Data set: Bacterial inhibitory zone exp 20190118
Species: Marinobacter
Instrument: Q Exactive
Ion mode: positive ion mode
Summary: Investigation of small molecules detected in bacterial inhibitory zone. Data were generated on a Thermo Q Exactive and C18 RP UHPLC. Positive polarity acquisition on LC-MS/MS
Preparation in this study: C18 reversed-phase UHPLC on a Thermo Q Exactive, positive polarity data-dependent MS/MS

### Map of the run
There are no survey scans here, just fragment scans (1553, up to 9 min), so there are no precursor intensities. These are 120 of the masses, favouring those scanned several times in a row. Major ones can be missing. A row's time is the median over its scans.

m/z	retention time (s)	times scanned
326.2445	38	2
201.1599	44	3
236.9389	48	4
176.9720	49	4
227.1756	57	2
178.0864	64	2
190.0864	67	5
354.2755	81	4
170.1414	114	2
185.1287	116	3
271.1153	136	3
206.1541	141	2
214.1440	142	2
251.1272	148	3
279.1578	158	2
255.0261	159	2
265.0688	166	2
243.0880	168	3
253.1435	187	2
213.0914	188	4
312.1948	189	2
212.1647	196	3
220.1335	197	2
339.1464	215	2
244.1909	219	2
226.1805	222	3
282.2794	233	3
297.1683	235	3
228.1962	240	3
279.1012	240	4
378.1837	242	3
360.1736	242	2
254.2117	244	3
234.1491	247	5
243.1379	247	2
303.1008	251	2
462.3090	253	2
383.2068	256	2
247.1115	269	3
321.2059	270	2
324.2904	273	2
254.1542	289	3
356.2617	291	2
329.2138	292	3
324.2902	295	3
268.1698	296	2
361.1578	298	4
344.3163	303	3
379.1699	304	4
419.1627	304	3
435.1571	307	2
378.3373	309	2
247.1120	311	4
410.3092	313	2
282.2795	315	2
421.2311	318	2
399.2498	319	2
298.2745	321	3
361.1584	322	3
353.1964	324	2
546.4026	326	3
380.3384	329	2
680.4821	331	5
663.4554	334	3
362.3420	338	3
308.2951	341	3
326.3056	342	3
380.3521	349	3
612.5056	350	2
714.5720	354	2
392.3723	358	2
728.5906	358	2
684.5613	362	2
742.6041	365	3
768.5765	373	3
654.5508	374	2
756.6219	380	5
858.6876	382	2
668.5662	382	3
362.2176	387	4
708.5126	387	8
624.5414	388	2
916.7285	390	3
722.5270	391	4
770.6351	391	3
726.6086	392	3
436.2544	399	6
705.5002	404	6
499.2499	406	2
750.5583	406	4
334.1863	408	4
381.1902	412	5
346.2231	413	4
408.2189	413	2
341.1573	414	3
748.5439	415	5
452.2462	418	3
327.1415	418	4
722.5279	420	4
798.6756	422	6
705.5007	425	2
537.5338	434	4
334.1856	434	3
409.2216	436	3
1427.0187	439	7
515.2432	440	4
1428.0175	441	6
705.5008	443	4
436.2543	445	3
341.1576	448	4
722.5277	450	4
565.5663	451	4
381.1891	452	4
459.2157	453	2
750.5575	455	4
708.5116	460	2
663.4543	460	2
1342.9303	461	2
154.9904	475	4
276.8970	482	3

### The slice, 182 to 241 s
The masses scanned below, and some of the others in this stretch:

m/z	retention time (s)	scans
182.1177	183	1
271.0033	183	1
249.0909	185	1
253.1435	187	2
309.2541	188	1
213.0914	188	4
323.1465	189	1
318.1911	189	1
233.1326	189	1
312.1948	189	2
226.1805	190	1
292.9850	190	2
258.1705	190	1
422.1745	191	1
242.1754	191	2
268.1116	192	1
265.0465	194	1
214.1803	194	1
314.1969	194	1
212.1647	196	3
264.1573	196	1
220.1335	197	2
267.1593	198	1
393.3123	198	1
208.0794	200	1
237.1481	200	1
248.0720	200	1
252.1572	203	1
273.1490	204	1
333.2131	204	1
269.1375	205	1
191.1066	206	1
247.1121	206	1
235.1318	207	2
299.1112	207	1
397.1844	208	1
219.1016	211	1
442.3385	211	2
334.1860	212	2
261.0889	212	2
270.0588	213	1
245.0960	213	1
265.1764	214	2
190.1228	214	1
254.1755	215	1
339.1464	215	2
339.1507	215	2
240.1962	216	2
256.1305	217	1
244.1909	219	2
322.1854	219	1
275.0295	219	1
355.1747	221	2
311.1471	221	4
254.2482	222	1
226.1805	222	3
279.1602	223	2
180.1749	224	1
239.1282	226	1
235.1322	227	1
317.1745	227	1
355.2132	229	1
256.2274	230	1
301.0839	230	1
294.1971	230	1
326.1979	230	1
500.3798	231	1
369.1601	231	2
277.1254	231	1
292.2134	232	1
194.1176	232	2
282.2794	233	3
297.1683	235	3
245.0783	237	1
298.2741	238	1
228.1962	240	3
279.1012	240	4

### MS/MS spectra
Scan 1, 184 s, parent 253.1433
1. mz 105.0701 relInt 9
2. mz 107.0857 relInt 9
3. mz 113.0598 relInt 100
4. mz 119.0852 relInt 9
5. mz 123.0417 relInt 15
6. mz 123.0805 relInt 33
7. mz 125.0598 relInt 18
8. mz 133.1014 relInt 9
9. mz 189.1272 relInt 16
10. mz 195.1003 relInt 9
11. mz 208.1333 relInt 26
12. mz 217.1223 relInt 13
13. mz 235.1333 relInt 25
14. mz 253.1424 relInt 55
Composition C14H21O4+; not identified further. Confidence 1.00.
Peaks: m/z 105.0701 C8H9+; m/z 107.0857 C8H11+; m/z 113.0598 C6H9O2+; m/z 119.0852 C9H11+; m/z 123.0805 C8H11O+; m/z 125.0598 C7H9O2+; m/z 133.1014 C10H13+; m/z 189.1272 C13H17O+ (loss of CH2O2 + H2O); m/z 217.1223 C14H17O2+ (loss of 2 H2O); m/z 235.1333 C14H19O3+ (loss of H2O); m/z 253.1424 precursor

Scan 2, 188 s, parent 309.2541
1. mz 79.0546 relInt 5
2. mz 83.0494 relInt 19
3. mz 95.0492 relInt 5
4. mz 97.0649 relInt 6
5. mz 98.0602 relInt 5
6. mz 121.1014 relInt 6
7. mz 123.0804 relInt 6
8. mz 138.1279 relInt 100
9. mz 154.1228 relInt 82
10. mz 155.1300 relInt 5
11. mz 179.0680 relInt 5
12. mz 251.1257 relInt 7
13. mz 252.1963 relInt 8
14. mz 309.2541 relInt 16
C18H33N2O2+; most likely C18H32N2O2 as [M+H]+. No structure assigned. Confidence 0.81.
Peaks: m/z 79.0546 C6H7+; m/z 83.0494 C5H7O+; m/z 95.0492 C6H7O+; m/z 97.0649 C6H9O+; m/z 98.0602 C5H8NO+; m/z 121.1014 C9H13+; m/z 123.0804 C8H11O+; m/z 138.1279 C9H16N+; m/z 154.1228 C9H16NO+; m/z 252.1963 C15H26NO2+ (loss of C3H7N); m/z 309.2541 precursor

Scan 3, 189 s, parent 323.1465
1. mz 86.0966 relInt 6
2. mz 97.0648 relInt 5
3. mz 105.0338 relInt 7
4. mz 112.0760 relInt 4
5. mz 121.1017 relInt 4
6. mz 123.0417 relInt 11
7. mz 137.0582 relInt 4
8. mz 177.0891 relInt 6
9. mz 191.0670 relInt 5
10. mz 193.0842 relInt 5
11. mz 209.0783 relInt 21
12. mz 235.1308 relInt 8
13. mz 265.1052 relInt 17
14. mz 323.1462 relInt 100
Neutral losses: C6H10O4 to 177.0891. Fragments with one fitting formula: 121.1017 C9H13+, 112.0760 C6H10NO+, 86.0966 C5H12N+. No confident formula. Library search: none.

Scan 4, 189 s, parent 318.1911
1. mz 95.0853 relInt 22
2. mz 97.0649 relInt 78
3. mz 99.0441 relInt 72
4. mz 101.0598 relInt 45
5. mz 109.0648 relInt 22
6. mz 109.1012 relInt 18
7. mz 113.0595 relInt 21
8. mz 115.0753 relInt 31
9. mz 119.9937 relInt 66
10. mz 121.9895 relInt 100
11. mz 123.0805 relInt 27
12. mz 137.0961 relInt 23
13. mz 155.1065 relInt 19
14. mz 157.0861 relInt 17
Ion formula probably C15H28NO6+. Confidence 0.54.
Peaks: m/z 95.0853 C7H11+; m/z 97.0649 C6H9O+; m/z 99.0441 C5H7O2+; m/z 101.0598 C5H9O2+; m/z 109.0648 C7H9O+; m/z 109.1012 C8H13+; m/z 113.0595 C6H9O2+; m/z 115.0753 C6H11O2+; m/z 123.0805 C8H11O+; m/z 137.0961 C9H13O+; m/z 155.1065 C9H15O2+; m/z 157.0861 C8H13O3+

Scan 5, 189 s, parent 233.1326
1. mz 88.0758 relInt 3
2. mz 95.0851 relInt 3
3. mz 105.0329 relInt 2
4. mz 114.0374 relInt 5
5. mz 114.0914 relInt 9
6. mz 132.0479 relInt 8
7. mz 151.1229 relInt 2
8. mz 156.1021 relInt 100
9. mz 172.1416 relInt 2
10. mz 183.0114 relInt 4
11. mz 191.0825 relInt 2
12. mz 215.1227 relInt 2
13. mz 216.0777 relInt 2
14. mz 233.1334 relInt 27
Ranked ion formulas (unconfirmed): C10H21N2O2S+, score 0.60. If right, neutral C10H20N2O2S, [M+H]+. Under C10H21N2O2S+: peaks explained: 156.1021 C8H14NO2+, 132.0479 C5H10NOS+, 114.0914 C6H12NO+, 114.0374 C5H8NS+. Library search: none.

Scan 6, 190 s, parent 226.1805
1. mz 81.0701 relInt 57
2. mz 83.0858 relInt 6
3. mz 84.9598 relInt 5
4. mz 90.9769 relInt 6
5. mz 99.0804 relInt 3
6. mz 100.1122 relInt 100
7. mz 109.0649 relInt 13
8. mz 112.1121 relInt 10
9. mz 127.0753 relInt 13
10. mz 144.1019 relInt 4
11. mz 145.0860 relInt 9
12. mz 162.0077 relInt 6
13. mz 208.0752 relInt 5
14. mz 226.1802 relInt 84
C13H24NO2+; most likely C13H23NO2 as [M+H]+. No structure assigned. Confidence 0.86.
Peaks: m/z 81.0701 C6H9+; m/z 83.0858 C6H11+; m/z 100.1122 C6H14N+; m/z 109.0649 C7H9O+; m/z 112.1121 C7H14N+; m/z 127.0753 C7H11O2+ (loss of C6H13N); m/z 144.1019 C7H14NO2+ (loss of C6H10); m/z 226.1802 precursor

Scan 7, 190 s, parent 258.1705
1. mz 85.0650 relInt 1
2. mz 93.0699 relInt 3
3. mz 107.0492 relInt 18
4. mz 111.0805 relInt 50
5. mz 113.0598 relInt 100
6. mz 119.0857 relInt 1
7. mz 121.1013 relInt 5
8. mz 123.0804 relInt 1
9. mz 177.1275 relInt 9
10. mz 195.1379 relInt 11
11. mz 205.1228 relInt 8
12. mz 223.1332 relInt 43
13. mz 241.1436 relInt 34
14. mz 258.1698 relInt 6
Composition C13H24NO4+; not identified further. Confidence 1.00.
Peaks: m/z 107.0492 C7H7O+; m/z 111.0805 C7H11O+; m/z 113.0598 C6H9O2+; m/z 121.1013 C9H13+; m/z 177.1275 C12H17O+; m/z 195.1379 C12H19O2+ (loss of CH5NO2); m/z 205.1228 C13H17O2+ (loss of 2 H2O + NH3); m/z 223.1332 C13H19O3+ (loss of H2O + NH3); m/z 241.1436 C13H21O4+ (loss of NH3); m/z 258.1698 precursor

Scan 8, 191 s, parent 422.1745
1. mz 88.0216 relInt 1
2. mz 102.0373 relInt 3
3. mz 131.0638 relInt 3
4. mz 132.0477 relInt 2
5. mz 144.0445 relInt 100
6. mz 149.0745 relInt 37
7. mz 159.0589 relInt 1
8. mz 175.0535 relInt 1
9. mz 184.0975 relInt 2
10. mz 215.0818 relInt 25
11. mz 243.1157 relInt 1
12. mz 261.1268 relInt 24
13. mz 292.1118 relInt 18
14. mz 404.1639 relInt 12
C20H28N3O5S+; most likely C20H27N3O5S as [M+H]+. No structure assigned. Confidence 0.98.
Structure candidates for C20H27N3O5S [M+H]+, most likely first: CC(C)(CO)C(O)C(=O)NCCC(=O)NCCSC(=O)c1c[nH]c2ccccc12 (in silico), p=19%; none of these, p=81%
Peaks: m/z 144.0445 C9H6NO+; m/z 149.0745 C5H13N2OS+; m/z 215.0818 C12H11N2O2+; m/z 292.1118 C14H18N3O2S+; m/z 404.1639 C20H26N3O4S+ (loss of H2O)

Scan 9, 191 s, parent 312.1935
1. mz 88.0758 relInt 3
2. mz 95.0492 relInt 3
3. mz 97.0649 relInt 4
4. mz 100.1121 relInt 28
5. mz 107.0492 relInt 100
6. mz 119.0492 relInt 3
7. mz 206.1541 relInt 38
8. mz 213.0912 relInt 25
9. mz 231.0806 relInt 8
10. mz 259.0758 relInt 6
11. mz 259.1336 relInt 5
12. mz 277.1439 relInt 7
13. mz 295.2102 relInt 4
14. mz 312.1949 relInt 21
C20H26NO2+; most likely C20H25NO2 as [M+H]+. No structure assigned. Confidence 0.88.
Peaks: m/z 97.0649 C6H9O+; m/z 100.1121 C6H14N+; m/z 107.0492 C7H7O+; m/z 206.1541 C13H20NO+; m/z 213.0912 C14H13O2+ (loss of C6H13N); m/z 312.1949 precursor

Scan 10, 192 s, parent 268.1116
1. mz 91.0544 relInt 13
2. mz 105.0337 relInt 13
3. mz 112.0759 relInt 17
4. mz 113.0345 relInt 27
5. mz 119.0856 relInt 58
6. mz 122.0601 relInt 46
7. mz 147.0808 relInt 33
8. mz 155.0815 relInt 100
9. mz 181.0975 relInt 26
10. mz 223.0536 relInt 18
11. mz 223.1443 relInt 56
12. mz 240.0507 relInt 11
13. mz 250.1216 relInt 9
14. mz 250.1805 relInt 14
Neutral losses: C2H7N to 223.0536. Fragments with one fitting formula: 122.0601 C7H8NO+, 119.0856 C9H11+, 113.0345 C4H5N2O2+, 112.0759 C6H10NO+, 91.0544 C7H7+. No confident formula. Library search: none.

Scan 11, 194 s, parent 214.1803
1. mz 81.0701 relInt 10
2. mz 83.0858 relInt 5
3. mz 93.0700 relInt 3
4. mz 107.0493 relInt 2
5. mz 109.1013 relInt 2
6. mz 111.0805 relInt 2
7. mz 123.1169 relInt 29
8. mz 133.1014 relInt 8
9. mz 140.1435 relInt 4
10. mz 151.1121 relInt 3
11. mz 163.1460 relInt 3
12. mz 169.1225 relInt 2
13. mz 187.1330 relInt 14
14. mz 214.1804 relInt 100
C12H24NO2+; most likely C12H23NO2 as [M+H]+. No structure assigned. Confidence 0.91.
Peaks: m/z 81.0701 C6H9+; m/z 83.0858 C6H11+; m/z 93.0700 C7H9+; m/z 107.0493 C7H7O+; m/z 109.1013 C8H13+; m/z 111.0805 C7H11O+; m/z 123.1169 C9H15+ (loss of C3H9NO2); m/z 133.1014 C10H13+; m/z 140.1435 C9H18N+ (loss of C3H6O2); m/z 151.1121 C10H15O+; m/z 169.1225 C10H17O2+ (loss of C2H7N); m/z 214.1804 precursor

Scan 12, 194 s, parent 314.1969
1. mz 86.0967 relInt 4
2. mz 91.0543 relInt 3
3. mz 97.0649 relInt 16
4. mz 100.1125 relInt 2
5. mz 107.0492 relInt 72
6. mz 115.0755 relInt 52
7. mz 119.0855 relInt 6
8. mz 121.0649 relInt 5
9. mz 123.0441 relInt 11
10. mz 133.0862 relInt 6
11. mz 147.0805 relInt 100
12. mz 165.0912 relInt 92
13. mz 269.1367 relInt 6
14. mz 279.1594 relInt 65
C16H28NO5+; most likely C16H24O5 as [M+NH4]+. No structure assigned. Confidence 0.99.
Peaks: m/z 97.0649 C6H9O+; m/z 107.0492 C7H7O+; m/z 115.0755 C6H11O2+; m/z 119.0855 C9H11+; m/z 121.0649 C8H9O+; m/z 123.0441 C7H7O2+; m/z 133.0862 C6H13O3+; m/z 147.0805 C10H11O+; m/z 165.0912 C10H13O2+; m/z 279.1594 C16H23O4+ (loss of H2O + NH3)

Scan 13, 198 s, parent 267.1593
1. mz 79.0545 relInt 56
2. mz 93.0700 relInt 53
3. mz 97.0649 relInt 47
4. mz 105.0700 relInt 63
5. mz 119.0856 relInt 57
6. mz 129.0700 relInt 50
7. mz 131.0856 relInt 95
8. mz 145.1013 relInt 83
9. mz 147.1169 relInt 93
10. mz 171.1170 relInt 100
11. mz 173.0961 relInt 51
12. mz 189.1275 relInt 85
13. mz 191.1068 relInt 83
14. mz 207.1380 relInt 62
Ion formula probably C15H23O4+. Confidence 0.80.
Peaks: m/z 79.0545 C6H7+; m/z 93.0700 C7H9+; m/z 97.0649 C6H9O+; m/z 105.0700 C8H9+; m/z 119.0856 C9H11+; m/z 129.0700 C10H9+; m/z 131.0856 C10H11+; m/z 145.1013 C11H13+; m/z 147.1169 C11H15+; m/z 171.1170 C13H15+; m/z 173.0961 C12H13O+; m/z 189.1275 C13H17O+ (loss of C2H6O3); m/z 191.1068 C12H15O2+ (loss of C3H8O2); m/z 207.1380 C13H19O2+ (loss of C2H4O2)

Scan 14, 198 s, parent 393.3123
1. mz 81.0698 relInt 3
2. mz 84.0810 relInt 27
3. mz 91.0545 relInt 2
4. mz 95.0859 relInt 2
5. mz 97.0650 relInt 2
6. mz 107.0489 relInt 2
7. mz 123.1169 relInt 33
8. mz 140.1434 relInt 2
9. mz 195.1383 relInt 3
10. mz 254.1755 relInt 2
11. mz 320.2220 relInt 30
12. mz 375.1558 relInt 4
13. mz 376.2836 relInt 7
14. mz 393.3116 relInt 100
C23H41N2O3+; most likely C23H40N2O3 as [M+H]+. No structure assigned. Confidence 0.85.
Peaks: m/z 81.0698 C6H9+; m/z 84.0810 C5H10N+; m/z 91.0545 C7H7+; m/z 95.0859 C7H11+; m/z 97.0650 C6H9O+; m/z 107.0489 C7H7O+; m/z 123.1169 C9H15+; m/z 140.1434 C9H18N+; m/z 195.1383 C12H19O2+; m/z 254.1755 C14H24NO3+; m/z 320.2220 C19H30NO3+ (loss of C4H11N); m/z 376.2836 C23H38NO3+ (loss of NH3); m/z 393.3116 precursor

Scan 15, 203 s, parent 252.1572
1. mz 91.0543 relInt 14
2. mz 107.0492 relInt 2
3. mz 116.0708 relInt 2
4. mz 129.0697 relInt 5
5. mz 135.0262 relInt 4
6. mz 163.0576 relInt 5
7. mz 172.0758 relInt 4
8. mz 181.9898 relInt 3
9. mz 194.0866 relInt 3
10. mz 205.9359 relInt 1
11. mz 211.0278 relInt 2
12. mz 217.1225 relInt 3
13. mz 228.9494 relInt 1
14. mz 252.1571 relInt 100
Composition C12H23NNaO3+; not identified further. This ion alone may not settle the call.

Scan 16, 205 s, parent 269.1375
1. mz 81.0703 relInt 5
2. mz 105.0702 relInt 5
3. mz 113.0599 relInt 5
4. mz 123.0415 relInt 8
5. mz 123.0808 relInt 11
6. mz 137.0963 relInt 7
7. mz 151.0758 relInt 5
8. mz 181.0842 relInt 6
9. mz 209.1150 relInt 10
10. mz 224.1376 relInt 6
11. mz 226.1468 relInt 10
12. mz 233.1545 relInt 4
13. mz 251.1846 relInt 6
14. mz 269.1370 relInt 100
Neutral losses: C5H8O4 to 137.0963, C6H10O4 to 123.0808. Fragments with one fitting formula: 137.0963 C9H13O+, 123.0808 C8H11O+, 113.0599 C6H9O2+, 105.0702 C8H9+, 81.0703 C6H9+. No confident formula. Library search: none.

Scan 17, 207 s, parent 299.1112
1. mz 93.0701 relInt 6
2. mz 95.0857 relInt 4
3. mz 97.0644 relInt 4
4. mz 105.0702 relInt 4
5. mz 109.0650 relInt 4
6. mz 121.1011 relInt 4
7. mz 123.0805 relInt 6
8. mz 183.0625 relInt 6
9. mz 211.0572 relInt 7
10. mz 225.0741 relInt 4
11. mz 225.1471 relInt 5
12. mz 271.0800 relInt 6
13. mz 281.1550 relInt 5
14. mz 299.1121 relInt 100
Ion formula probably C12H20NaO7+. The call may need more than this one scan. Confidence 0.54.
Structure candidates for C12H20O7 [M+Na]+, most likely first: Triethyl citrate, CCOC(=O)CC(O)(CC(=O)OCC)C(=O)OCC, p=33%; none of these, p=67%
Peaks: m/z 93.0701 C7H9+; m/z 95.0857 C7H11+; m/z 97.0644 C6H9O+; m/z 105.0702 C8H9+; m/z 109.0650 C7H9O+; m/z 121.1011 C9H13+; m/z 123.0805 C8H11O+; m/z 183.0625 C7H12NaO4+; m/z 211.0572 C8H12NaO5+ (loss of C4H8O2); m/z 225.0741 C9H14NaO5+ (loss of C3H6O2); m/z 271.0800 C10H16NaO7+ (loss of C2H4); m/z 299.1121 precursor

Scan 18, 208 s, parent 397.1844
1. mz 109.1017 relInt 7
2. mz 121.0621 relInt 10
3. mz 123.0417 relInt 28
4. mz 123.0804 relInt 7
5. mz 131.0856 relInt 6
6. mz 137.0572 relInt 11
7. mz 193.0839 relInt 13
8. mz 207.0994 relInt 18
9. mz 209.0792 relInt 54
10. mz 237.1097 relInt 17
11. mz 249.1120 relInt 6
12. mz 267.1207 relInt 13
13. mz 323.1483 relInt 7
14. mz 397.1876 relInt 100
Fragments with one fitting formula: 131.0856 C10H11+, 109.1017 C8H13+. Ranked ion formulas (unconfirmed): C18H30NaO8+, score 0.10. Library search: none.

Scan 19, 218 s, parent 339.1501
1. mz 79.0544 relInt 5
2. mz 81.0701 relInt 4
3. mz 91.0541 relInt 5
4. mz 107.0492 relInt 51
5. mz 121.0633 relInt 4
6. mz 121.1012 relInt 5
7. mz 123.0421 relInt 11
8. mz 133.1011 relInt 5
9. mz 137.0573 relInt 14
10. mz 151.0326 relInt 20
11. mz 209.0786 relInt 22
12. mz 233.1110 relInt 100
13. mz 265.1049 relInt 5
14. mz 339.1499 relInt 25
C20H23N2OS+; most likely C20H22N2OS as [M+H]+. No structure assigned. Confidence 0.90.
Peaks: m/z 79.0544 C6H7+; m/z 81.0701 C6H9+; m/z 91.0541 C7H7+; m/z 107.0492 C7H7O+; m/z 121.1012 C9H13+; m/z 133.1011 C10H13+; m/z 151.0326 C7H7N2S+; m/z 233.1110 C13H17N2S+; m/z 265.1049 C18H17S+ (loss of C2H6N2O); m/z 339.1499 precursor

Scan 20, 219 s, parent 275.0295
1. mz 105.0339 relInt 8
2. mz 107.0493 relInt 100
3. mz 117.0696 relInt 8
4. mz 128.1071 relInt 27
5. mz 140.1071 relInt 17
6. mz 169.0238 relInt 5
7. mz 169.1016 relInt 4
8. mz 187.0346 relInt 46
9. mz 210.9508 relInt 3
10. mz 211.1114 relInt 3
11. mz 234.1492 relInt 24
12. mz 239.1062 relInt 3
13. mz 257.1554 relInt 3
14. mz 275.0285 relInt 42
Fragments with one fitting formula: 117.0696 C9H9+. Ranked ion formulas (unconfirmed): C12H7N2O6+, score 0.24. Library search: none.

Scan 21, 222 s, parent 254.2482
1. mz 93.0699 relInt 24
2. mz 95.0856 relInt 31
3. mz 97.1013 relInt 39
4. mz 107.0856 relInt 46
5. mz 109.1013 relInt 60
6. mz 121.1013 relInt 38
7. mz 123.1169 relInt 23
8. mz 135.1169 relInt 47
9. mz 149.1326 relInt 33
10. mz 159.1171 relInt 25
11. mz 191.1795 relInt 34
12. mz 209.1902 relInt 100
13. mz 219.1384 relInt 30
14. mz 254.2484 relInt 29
Ion formula probably C16H32NO+. A better scan would help confirm this. Confidence 0.61.
Structure candidates for C16H28O [M+NH4]+, most likely first: 3-methoxy-3,7,11-trimethyldodeca-1,6,10-triene, C=CC(C)(CCC=C(C)CCC=C(C)C)OC, p=10%; 1-methoxy-3,7,11-trimethyldodeca-2,6,10-triene, COCC=C(C)CCC=C(C)CCC=C(C)C, p=3%; none of these, p=87%
Peaks: m/z 93.0699 C7H9+; m/z 95.0856 C7H11+; m/z 97.1013 C7H13+; m/z 107.0856 C8H11+; m/z 109.1013 C8H13+; m/z 121.1013 C9H13+; m/z 123.1169 C9H15+; m/z 135.1169 C10H15+; m/z 191.1795 C14H23+; m/z 209.1902 C14H25O+ (loss of C2H7N); m/z 254.2484 precursor

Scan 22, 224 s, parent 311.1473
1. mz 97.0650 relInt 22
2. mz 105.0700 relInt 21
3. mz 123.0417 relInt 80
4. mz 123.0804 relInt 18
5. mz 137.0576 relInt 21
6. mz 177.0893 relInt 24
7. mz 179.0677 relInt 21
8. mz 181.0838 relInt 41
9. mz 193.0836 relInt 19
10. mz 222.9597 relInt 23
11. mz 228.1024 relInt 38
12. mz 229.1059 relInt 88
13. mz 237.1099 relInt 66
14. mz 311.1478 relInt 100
C14H24NaO6+; most likely C14H24O6 as [M+Na]+. No structure assigned. A better scan would help confirm this. Confidence 0.75.
Peaks: m/z 97.0650 C6H9O+; m/z 105.0700 C8H9+; m/z 123.0417 C5H8NaO2+; m/z 123.0804 C8H11O+; m/z 137.0576 C6H10NaO2+; m/z 177.0893 C9H14NaO2+; m/z 179.0677 C8H12NaO3+; m/z 181.0838 C8H14NaO3+; m/z 193.0836 C9H14NaO3+; m/z 237.1099 C11H18NaO4+ (loss of C3H6O2); m/z 311.1478 precursor

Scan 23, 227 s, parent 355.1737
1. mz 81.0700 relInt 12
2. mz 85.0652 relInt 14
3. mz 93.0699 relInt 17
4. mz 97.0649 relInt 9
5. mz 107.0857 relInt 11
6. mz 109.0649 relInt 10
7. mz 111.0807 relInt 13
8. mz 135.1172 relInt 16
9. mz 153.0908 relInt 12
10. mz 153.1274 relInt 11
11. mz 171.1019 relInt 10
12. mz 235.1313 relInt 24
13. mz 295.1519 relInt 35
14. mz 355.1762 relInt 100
Ion formula probably C18H27O7+. Confidence 0.56.
Peaks: m/z 81.0700 C6H9+; m/z 85.0652 C5H9O+; m/z 93.0699 C7H9+; m/z 97.0649 C6H9O+; m/z 107.0857 C8H11+; m/z 109.0649 C7H9O+; m/z 111.0807 C7H11O+; m/z 135.1172 C10H15+; m/z 153.0908 C9H13O2+; m/z 153.1274 C10H17O+; m/z 171.1019 C9H15O3+; m/z 355.1762 precursor

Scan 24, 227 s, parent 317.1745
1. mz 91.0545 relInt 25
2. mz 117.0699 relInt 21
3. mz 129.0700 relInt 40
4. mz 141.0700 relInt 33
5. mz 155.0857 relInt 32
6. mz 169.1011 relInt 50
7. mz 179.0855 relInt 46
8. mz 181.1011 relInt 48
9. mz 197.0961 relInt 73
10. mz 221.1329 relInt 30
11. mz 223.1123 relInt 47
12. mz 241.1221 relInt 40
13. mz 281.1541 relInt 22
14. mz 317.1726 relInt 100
Composition C19H25O4+; not identified further. Confidence 1.00.
Peaks: m/z 91.0545 C7H7+; m/z 117.0699 C9H9+; m/z 129.0700 C10H9+; m/z 141.0700 C11H9+; m/z 155.0857 C12H11+; m/z 169.1011 C13H13+; m/z 181.1011 C14H13+; m/z 197.0961 C14H13O+; m/z 221.1329 C17H17+; m/z 223.1123 C16H15O+; m/z 241.1221 C16H17O2+ (loss of C3H8O2); m/z 281.1541 C19H21O2+ (loss of 2 H2O); m/z 317.1726 precursor

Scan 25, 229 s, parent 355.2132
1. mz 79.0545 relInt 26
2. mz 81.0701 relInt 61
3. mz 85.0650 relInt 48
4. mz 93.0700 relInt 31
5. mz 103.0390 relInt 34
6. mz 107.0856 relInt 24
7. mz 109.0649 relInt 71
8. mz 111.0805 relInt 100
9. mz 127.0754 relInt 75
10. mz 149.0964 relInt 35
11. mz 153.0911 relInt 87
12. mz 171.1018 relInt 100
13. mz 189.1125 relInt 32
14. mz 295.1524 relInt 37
C19H31O6+; most likely C19H30O6 as [M+H]+. No structure assigned. Confidence 0.94.
Peaks: m/z 79.0545 C6H7+; m/z 81.0701 C6H9+; m/z 85.0650 C5H9O+; m/z 93.0700 C7H9+; m/z 103.0390 C4H7O3+; m/z 107.0856 C8H11+; m/z 109.0649 C7H9O+; m/z 111.0805 C7H11O+; m/z 127.0754 C7H11O2+; m/z 149.0964 C10H13O+; m/z 153.0911 C9H13O2+; m/z 171.1018 C9H15O3+; m/z 189.1125 C9H17O4+

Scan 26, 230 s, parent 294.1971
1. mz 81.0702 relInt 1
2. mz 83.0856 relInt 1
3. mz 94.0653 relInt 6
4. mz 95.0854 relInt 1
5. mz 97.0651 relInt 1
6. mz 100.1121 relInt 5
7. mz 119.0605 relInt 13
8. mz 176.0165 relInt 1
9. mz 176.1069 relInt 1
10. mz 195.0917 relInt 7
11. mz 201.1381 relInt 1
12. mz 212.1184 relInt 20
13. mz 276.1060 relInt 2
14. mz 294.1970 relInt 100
C19H24N3+; most likely C19H23N3 as [M+H]+. No structure assigned. Confidence 0.97.
Structure candidates for C19H23N3 [M+H]+, most likely first: 2-cyclohexyl-1,3-diphenylguanidine, c1ccc(NC(=NC2CCCCC2)Nc2ccccc2)cc1, p=30%; none of these, p=70%
Peaks: m/z 81.0702 C6H9+; m/z 83.0856 C6H11+; m/z 94.0653 C6H8N+; m/z 95.0854 C7H11+; m/z 100.1121 C6H14N+; m/z 119.0605 C7H7N2+; m/z 195.0917 C13H11N2+ (loss of C6H13N); m/z 201.1381 C13H17N2+ (loss of C6H7N); m/z 212.1184 C13H14N3+ (loss of C6H10); m/z 294.1970 precursor

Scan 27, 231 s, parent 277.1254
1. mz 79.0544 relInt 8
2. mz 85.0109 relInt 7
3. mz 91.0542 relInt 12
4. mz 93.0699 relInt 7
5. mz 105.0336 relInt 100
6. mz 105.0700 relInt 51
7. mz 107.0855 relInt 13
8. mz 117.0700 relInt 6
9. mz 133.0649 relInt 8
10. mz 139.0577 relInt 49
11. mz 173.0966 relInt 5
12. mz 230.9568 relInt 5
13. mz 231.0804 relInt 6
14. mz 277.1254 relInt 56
C16H21O2S+; most likely C16H20O2S as [M+H]+. No structure assigned. Confidence 0.72.
Peaks: m/z 79.0544 C6H7+; m/z 85.0109 C4H5S+; m/z 91.0542 C7H7+; m/z 93.0699 C7H9+; m/z 105.0336 C7H5O+; m/z 105.0700 C8H9+; m/z 107.0855 C8H11+; m/z 117.0700 C9H9+; m/z 133.0649 C9H9O+; m/z 139.0577 C8H11S+; m/z 173.0966 C12H13O+; m/z 277.1254 precursor

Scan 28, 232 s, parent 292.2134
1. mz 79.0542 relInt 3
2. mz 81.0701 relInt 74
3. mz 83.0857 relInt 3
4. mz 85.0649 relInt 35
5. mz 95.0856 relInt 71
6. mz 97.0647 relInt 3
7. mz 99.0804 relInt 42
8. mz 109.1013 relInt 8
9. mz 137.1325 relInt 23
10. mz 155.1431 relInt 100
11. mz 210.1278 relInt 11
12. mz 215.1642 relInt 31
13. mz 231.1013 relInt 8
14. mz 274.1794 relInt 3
C14H30NO5+; most likely C14H26O5 as [M+NH4]+. No structure assigned. Confidence 0.90.
Peaks: m/z 81.0701 C6H9+; m/z 85.0649 C5H9O+; m/z 95.0856 C7H11+; m/z 99.0804 C6H11O+; m/z 109.1013 C8H13+; m/z 137.1325 C10H17+; m/z 155.1431 C10H19O+; m/z 215.1642 C12H23O3+ (loss of C2H7NO2)

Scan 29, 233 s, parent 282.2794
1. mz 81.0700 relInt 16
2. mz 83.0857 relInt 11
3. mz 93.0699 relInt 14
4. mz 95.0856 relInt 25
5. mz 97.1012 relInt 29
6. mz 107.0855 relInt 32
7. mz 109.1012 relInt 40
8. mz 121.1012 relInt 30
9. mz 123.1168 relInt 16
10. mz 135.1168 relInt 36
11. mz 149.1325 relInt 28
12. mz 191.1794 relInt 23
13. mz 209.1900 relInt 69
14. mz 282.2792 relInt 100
Composition C18H36NO+; not identified further. Confidence 0.98.
Peaks: m/z 81.0700 C6H9+; m/z 83.0857 C6H11+; m/z 93.0699 C7H9+; m/z 95.0856 C7H11+; m/z 97.1012 C7H13+; m/z 107.0855 C8H11+; m/z 109.1012 C8H13+; m/z 121.1012 C9H13+; m/z 123.1168 C9H15+; m/z 135.1168 C10H15+; m/z 149.1325 C11H17+; m/z 209.1900 C14H25O+ (loss of C4H11N); m/z 282.2792 precursor

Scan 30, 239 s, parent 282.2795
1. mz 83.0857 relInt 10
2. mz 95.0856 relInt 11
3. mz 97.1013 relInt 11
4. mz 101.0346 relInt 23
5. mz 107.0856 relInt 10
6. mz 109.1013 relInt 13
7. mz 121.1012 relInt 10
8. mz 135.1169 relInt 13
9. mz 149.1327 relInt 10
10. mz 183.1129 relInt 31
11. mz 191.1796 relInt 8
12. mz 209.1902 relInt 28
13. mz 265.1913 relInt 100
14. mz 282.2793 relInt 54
Ion formula probably C18H36NO+. Some main peaks are unassigned, so the spectrum may be mixed.

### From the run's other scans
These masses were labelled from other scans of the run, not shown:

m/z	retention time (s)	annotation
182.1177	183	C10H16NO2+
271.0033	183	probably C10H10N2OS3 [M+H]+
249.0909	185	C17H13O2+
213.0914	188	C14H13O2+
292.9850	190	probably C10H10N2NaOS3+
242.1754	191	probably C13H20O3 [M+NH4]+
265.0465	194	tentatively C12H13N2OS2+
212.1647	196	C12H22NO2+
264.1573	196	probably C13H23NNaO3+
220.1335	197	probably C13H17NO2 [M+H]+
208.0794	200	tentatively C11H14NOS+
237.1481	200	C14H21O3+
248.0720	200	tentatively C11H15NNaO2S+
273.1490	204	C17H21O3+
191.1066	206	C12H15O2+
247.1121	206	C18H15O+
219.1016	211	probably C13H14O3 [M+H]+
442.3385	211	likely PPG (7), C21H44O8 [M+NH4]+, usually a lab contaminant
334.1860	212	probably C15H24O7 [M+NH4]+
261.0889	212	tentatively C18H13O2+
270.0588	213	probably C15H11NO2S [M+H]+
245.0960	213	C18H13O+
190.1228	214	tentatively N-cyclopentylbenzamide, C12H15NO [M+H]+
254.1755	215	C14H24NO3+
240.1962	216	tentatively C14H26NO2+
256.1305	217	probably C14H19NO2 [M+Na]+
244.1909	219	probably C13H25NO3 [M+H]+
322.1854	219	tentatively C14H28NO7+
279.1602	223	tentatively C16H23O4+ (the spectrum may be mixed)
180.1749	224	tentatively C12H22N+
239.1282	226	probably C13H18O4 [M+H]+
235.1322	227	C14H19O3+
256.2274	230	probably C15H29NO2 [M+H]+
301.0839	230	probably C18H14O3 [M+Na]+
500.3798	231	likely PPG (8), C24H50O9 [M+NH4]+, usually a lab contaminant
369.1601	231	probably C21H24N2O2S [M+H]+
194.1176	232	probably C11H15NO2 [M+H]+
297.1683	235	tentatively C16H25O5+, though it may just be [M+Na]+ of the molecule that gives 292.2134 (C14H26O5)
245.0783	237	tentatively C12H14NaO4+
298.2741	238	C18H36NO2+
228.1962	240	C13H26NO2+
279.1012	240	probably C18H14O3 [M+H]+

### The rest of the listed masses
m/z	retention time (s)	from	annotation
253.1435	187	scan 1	C14H21O4+
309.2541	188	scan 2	probably C18H32N2O2 [M+H]+
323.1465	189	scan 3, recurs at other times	unknown (perhaps background, or a peak's tail)
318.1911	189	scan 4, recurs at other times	tentatively C15H28NO6+ (perhaps background, or a peak's tail)
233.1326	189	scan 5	unknown
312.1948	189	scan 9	probably C20H25NO2 [M+H]+
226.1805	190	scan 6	probably C13H23NO2 [M+H]+
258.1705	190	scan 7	C13H24NO4+
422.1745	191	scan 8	probably C20H27N3O5S [M+H]+
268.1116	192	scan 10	unknown
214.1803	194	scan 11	probably C12H23NO2 [M+H]+
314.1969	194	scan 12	probably C16H24O5 [M+NH4]+
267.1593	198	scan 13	tentatively C15H23O4+
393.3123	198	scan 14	probably C23H40N2O3 [M+H]+
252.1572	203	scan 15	probably C12H23NNaO3+
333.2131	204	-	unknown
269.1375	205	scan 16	unknown
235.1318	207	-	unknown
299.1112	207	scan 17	tentatively C12H20NaO7+
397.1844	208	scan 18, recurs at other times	unknown (perhaps background, or a peak's tail)
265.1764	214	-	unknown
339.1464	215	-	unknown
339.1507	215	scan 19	probably C20H22N2OS [M+H]+
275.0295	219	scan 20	unknown
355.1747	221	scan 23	tentatively C18H27O7+
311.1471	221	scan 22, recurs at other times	probably C14H24O6 [M+Na]+ (perhaps background, or a peak's tail)
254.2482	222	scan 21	tentatively C16H32NO+
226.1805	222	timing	probably [M+H-H2O]+ of the molecule that gives 244.1909 (C13H25NO3)
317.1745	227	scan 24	C19H25O4+
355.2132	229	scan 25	probably C19H30O6 [M+H]+
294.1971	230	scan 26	probably C19H23N3 [M+H]+
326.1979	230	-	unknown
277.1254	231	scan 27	probably C16H20O2S [M+H]+
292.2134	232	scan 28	probably C14H26O5 [M+NH4]+
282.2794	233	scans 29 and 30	C18H36NO+

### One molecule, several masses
- At 219 s, 2 masses probably come from one molecule, C13H25NO3: 244.1909 [M+H]+ and 226.1805 [M+H-H2O]+.